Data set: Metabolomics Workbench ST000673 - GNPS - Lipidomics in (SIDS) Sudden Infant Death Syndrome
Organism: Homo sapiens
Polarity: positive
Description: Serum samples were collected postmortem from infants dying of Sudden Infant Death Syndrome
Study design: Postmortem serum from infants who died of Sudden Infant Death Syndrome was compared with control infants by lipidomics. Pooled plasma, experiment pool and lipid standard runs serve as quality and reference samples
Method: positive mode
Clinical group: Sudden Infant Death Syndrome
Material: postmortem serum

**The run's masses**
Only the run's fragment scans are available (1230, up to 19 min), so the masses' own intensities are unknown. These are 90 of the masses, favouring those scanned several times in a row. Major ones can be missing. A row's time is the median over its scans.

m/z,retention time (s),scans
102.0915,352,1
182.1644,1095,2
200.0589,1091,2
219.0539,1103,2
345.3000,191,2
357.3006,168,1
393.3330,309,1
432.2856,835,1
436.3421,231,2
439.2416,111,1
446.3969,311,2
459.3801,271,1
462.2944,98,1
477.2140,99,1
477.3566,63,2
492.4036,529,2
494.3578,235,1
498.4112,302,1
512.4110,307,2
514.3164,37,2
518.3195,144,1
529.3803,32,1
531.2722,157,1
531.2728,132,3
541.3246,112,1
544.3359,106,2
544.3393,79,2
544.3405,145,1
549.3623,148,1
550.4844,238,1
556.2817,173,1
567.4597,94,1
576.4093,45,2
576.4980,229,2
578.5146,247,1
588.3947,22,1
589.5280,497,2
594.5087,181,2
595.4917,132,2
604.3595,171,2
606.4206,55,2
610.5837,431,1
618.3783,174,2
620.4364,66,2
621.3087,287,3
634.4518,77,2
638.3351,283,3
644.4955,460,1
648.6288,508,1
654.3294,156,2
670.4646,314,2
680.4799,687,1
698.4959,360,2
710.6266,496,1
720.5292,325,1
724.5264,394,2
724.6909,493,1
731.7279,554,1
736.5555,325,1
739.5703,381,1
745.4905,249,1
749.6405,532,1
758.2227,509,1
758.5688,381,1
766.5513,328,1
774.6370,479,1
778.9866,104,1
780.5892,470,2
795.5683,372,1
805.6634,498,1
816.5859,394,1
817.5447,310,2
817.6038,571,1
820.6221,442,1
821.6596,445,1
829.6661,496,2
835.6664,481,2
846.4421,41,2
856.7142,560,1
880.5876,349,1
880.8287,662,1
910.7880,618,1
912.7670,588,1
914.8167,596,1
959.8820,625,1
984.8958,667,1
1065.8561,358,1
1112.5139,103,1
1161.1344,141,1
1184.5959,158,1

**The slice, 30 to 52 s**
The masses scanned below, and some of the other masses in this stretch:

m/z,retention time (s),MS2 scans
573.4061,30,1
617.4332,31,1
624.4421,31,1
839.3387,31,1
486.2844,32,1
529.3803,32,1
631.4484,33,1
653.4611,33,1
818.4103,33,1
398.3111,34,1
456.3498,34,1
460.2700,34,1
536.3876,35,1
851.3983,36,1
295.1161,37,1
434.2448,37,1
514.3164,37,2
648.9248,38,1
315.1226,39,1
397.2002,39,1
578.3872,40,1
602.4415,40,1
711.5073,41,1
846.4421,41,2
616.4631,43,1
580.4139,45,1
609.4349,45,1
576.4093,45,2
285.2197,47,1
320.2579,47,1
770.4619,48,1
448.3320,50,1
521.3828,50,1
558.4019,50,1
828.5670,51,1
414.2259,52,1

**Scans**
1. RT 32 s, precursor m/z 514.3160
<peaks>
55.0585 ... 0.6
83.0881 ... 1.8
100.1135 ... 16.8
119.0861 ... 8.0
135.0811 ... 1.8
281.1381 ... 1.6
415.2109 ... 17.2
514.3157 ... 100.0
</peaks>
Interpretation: By mass alone: 135.0811 C9H11O+, 119.0861 C9H11+. Formula: undetermined. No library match.

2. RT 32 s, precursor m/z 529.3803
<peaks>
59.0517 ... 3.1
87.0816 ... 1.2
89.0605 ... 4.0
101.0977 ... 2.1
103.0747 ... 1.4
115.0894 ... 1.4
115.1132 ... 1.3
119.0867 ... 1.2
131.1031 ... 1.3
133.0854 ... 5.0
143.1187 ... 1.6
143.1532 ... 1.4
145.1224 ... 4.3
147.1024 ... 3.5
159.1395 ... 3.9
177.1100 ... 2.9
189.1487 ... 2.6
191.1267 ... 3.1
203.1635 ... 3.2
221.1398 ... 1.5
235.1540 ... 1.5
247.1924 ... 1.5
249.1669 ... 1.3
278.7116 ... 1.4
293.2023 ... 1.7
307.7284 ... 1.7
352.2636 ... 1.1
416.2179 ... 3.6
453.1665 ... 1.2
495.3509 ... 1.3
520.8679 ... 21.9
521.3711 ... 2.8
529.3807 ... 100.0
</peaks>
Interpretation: By mass alone: 147.1024 C7H15O3+, 143.1187 C7H15N2O+, 119.0867 C9H11+, 89.0605 C4H9O2+. Often a marker: 89.0605 (polyethylene glycol unit); isomers are possible. Formula: undetermined. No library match.

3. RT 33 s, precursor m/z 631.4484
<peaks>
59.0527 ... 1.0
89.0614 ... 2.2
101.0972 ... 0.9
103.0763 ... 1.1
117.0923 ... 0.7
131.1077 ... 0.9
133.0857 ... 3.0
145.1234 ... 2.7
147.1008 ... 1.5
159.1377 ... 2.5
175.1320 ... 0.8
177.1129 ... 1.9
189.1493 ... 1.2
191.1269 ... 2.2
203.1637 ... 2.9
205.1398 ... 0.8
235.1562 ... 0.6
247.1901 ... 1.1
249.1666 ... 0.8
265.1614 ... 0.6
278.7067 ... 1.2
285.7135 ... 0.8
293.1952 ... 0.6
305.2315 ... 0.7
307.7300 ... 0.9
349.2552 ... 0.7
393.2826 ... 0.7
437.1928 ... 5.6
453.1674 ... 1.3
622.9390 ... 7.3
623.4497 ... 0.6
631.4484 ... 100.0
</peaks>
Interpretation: By mass alone: 145.1234 C8H17O2+, 131.1077 C7H15O2+, 103.0763 C5H11O2+, 101.0972 C6H13O+. Formula: undetermined. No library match.

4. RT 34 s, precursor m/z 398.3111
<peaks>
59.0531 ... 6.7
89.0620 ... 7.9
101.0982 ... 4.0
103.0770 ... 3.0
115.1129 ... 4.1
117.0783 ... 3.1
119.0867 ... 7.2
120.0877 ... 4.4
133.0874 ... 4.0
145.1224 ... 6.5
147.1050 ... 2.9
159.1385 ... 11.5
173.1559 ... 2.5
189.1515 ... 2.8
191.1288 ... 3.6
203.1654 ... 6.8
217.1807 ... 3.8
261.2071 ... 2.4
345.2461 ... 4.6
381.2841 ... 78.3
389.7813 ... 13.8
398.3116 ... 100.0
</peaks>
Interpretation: Ion C19H44NO7+, likely [M+NH4]+ of C19H40O7; structure open. (p = 0.76).
Peak assignments: 398.3116 = precursor; 381.2841 = C19H41O7+ (loss of NH3); 217.1807 = C12H25O3+; 203.1654 = C11H23O3+; 191.1288 = C9H19O4+; 159.1385 = C9H19O2+; 145.1224 = C8H17O2+; 115.1129 = C7H15O+
Candidates for C19H40O7 [M+NH4]+, with the chance of each: CCCCOCCOCCOCCOCCOCCOCCOCCC: 0.11; CCCCCCOCCOCCOCCOCCOCCOCCOC: 0.09; other: 0.80

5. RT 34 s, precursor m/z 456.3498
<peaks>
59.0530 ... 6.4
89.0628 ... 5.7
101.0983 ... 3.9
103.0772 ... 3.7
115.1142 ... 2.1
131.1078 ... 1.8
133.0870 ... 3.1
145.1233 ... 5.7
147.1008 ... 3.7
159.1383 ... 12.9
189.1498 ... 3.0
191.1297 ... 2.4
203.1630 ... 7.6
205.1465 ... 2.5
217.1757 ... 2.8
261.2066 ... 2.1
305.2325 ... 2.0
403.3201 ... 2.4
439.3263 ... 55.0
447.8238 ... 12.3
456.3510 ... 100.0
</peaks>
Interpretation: By mass alone: 145.1233 C8H17O2+, 133.0870 C6H13O3+. Candidate ion formulas, none certain: C26H50NO3S+ 0.50. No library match.

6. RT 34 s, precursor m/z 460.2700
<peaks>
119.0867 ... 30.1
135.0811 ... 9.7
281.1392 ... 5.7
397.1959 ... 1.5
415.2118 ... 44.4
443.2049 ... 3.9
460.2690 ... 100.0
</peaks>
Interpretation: Tentative composition C26H38NO6+. (p = 0.59).
Peak assignments: 460.2690 = precursor; 415.2118 = C24H31O6+ (loss of C2H7N); 281.1392 = C15H21O5+; 135.0811 = C9H11O+

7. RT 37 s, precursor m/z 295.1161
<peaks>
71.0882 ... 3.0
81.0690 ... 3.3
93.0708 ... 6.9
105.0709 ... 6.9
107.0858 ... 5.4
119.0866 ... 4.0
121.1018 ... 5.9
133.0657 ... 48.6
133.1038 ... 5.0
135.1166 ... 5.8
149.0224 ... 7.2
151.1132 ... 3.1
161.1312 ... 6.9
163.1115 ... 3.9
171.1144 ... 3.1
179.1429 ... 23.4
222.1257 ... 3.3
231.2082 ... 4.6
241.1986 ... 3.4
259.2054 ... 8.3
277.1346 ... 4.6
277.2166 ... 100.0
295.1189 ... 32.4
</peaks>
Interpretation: By mass alone: 135.1166 C10H15+, 121.1018 C9H13+, 107.0858 C8H11+, 105.0709 C8H9+, 93.0708 C7H9+. Formula: undetermined. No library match.

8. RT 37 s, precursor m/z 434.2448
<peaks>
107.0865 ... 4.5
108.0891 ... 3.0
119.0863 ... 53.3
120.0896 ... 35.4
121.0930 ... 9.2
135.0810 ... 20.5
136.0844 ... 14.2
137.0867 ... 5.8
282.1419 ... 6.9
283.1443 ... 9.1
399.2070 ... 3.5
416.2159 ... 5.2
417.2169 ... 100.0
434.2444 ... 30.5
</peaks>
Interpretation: By mass alone: 135.0810 C9H11O+, 119.0863 C9H11+. Candidate ion formulas, none certain: C26H32N3O3+ 0.40. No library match.

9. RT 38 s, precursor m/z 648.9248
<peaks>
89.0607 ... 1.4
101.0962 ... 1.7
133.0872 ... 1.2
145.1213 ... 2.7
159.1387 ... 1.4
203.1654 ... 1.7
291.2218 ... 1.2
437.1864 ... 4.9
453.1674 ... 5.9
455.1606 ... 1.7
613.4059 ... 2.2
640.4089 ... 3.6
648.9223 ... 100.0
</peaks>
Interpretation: By mass alone: 159.1387 C9H19O2+, 89.0607 C4H9O2+. Often a marker: 89.0607 (polyethylene glycol unit); isomers are possible. Formula: undetermined. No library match.

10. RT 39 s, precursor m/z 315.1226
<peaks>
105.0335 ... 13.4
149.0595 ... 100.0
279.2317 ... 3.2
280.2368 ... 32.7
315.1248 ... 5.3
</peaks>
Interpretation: Tentative composition C18H19O5+. Another ion of the same compound would help confirm this. (p = 0.74).
Peak assignments: 315.1248 = precursor; 149.0595 = C9H9O2+; 105.0335 = C7H5O+

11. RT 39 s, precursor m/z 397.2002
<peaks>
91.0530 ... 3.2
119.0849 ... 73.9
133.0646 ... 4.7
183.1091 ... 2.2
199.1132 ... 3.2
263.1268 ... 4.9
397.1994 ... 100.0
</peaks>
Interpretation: Composition C24H29O5+; not identified further. (p = 0.96).
Peak assignments: 397.1994 = precursor; 263.1268 = C15H19O4+; 199.1132 = C14H15O+; 133.0646 = C9H9O+; 119.0849 = C9H11+
Candidates for C24H30O6 [M+H-H2O]+, with the chance of each: Dimethyldibenzylidene sorbitol, Cc1ccc(C2OC3COC(c4ccc(C)c(C)c4)OC3C(C(O)CO)O2)cc1C: 0.21; Cc1ccc(C)c(C2OC3COC(c4cc(C)ccc4C)OC3C(C(O)CO)O2)c1: 0.07; other: 0.72

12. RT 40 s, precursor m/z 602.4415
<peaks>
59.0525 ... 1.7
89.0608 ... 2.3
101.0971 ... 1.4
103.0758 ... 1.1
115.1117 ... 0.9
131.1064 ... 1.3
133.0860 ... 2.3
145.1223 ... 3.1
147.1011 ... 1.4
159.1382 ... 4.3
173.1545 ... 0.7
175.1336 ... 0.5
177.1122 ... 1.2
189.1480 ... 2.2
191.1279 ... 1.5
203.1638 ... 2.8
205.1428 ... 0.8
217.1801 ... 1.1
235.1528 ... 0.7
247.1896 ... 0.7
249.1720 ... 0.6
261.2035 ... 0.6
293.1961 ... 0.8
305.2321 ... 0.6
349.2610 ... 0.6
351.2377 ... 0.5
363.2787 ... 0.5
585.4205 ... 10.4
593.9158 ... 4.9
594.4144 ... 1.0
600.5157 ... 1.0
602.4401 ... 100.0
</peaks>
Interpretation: By mass alone: 173.1545 C10H21O2+, 103.0758 C5H11O2+, 101.0971 C6H13O+, 89.0608 C4H9O2+. Often a marker: 89.0608 (polyethylene glycol unit); isomers are possible. Formula: undetermined. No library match.

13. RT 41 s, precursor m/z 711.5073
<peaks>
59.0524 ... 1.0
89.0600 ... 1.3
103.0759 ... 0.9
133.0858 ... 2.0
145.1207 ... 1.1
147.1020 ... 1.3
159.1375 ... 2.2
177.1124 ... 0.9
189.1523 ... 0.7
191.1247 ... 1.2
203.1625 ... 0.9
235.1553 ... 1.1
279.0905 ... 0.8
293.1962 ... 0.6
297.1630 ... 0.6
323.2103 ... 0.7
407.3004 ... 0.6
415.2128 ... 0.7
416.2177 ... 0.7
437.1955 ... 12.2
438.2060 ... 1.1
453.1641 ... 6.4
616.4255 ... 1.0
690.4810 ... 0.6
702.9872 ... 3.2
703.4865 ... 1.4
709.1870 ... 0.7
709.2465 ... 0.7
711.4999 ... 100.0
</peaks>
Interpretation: By mass alone: 147.1020 C7H15O3+, 103.0759 C5H11O2+, 89.0600 C4H9O2+. Formula: undetermined. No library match.

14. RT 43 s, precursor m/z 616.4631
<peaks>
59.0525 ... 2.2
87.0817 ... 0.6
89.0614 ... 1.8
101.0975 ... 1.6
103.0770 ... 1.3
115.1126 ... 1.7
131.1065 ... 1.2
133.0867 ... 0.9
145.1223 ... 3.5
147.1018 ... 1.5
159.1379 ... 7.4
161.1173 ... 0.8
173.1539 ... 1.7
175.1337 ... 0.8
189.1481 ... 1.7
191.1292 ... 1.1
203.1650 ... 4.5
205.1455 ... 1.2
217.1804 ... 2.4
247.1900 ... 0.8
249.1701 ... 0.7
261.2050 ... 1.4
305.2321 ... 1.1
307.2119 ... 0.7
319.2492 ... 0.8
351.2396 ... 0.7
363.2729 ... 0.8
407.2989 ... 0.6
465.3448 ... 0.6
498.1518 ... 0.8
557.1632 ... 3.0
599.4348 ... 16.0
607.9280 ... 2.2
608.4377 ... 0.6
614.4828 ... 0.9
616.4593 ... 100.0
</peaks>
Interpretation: Tentative composition C30H66NO11+. This spectrum alone may not be enough to confirm it. (p = 0.58).
Peak assignments: 616.4593 = precursor; 599.4348 = C30H63O11+ (loss of NH3); 319.2492 = C17H35O5+; 307.2119 = C15H31O6+; 305.2321 = C16H33O5+; 261.2050 = C14H29O4+; 249.1701 = C12H25O5+; 247.1900 = C13H27O4+; 217.1804 = C12H25O3+; 203.1650 = C11H23O3+; 191.1292 = C9H19O4+; 189.1481 = C10H21O3+; 175.1337 = C9H19O3+; 173.1539 = C10H21O2+; 161.1173 = C8H17O3+; 159.1379 = C9H19O2+; 147.1018 = C7H15O3+; 145.1223 = C8H17O2+; 133.0867 = C6H13O3+; 131.1065 = C7H15O2+; 115.1126 = C7H15O+

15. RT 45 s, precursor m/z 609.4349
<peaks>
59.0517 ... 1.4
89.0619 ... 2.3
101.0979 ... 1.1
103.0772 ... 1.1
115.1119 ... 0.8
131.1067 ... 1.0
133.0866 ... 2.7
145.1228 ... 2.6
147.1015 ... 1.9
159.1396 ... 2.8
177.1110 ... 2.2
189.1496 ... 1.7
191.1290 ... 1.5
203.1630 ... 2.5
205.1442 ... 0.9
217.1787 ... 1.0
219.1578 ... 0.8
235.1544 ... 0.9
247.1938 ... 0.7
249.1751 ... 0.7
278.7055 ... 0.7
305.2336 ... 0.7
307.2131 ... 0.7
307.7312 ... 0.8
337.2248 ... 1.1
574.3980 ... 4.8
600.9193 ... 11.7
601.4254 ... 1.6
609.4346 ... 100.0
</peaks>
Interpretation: Neutral losses: H2O + NH3 to 574.3980. By mass alone: 145.1228 C8H17O2+, 133.0866 C6H13O3+. Often a marker: 133.0866 (polyethylene glycol unit); isomers are possible. Formula: undetermined. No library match.

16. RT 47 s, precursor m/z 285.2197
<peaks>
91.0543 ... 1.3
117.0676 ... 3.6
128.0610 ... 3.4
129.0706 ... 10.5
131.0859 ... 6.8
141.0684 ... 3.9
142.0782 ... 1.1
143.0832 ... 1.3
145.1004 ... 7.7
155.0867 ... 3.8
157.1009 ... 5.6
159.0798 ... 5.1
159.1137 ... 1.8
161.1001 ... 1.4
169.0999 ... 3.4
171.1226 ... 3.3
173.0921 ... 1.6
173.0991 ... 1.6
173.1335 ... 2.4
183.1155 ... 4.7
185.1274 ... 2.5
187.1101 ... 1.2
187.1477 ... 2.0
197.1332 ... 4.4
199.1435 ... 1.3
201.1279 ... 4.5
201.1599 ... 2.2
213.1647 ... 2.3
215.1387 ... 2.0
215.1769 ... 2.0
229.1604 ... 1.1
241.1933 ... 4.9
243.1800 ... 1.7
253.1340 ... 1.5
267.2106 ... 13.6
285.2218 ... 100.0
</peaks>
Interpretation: Composition C20H29O+; not identified further. (p = 1.00).
Peak assignments: 285.2218 = precursor; 267.2106 = C20H27+ (loss of H2O); 213.1647 = C16H21+ (loss of C4H8O); 201.1279 = C14H17O+ (loss of C6H12); 197.1332 = C15H17+ (loss of C5H12O); 187.1477 = C14H19+ (loss of C6H10O); 173.1335 = C13H17+; 159.0798 = C11H11O+; 157.1009 = C12H13+; 155.0867 = C12H11+; 145.1004 = C11H13+; 131.0859 = C10H11+; 129.0706 = C10H9+; 91.0543 = C7H7+

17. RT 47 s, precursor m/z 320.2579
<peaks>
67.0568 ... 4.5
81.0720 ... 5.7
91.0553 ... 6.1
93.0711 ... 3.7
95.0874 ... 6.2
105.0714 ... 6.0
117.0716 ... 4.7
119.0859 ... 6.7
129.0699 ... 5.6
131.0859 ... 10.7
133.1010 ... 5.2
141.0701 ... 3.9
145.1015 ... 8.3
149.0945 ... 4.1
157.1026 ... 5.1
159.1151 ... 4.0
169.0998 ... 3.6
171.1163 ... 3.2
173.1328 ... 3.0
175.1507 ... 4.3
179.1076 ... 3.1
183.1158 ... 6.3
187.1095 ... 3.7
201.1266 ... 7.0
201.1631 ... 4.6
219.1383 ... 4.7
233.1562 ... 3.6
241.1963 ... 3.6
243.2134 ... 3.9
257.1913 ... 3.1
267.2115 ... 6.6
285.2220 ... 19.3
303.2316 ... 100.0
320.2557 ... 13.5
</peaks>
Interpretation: Composition C20H34NO2+; not identified further. (p = 1.00).
Peak assignments: 320.2557 = precursor; 303.2316 = C20H31O2+ (loss of NH3); 285.2220 = C20H29O+ (loss of H2O + NH3); 267.2115 = C20H27+ (loss of 2 H2O + NH3); 219.1383 = C14H19O2+; 201.1631 = C15H21+; 145.1015 = C11H13+; 133.1010 = C10H13+; 131.0859 = C10H11+; 129.0699 = C10H9+; 119.0859 = C9H11+; 91.0553 = C7H7+

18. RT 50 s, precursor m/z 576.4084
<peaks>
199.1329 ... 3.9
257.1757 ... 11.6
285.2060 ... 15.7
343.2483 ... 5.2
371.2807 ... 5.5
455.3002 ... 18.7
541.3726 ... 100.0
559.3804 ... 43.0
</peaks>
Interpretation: Neutral losses: NH3 to 559.3804, H2O + NH3 to 541.3726. Formula: undetermined. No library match.

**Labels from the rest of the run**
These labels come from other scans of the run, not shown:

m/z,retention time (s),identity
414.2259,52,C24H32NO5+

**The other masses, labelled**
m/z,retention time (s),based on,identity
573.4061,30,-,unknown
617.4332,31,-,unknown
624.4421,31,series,"probably a PEG-type polymer or detergent, one of a series 44.026 Da apart in neutral mass"
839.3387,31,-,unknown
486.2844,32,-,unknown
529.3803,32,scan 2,unknown
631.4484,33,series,"probably a PEG-type polymer or detergent, one of a series 44.026 Da apart in neutral mass"
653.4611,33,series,"probably a PEG-type polymer or detergent, one of a series 44.026 Da apart in neutral mass"
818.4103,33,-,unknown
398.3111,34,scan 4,probably C19H40O7 [M+NH4]+
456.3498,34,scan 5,unknown
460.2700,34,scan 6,tentatively C26H38NO6+
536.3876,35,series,"probably a PEG-type polymer or detergent, one of a series 44.026 Da apart in neutral mass"
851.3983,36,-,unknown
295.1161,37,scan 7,unknown
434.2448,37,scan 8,unknown
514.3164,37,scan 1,unknown
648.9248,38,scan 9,unknown
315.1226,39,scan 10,tentatively C18H19O5+
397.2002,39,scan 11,C24H29O5+
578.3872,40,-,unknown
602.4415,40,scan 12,unknown
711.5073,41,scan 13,unknown
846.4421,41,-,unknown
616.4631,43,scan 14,tentatively C30H66NO11+
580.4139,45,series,"probably a PEG-type polymer or detergent, one of a series 44.026 Da apart in neutral mass"
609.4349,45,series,"probably a PEG-type polymer or detergent, one of a series 44.026 Da apart in neutral mass"
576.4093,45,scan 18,unknown
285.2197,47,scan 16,C20H29O+
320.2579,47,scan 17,C20H34NO2+
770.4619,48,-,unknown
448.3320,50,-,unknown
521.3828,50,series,"probably a PEG-type polymer or detergent, one of a series 44.026 Da apart in neutral mass"
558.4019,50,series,"probably a PEG-type polymer or detergent, one of a series 44.026 Da apart in neutral mass"
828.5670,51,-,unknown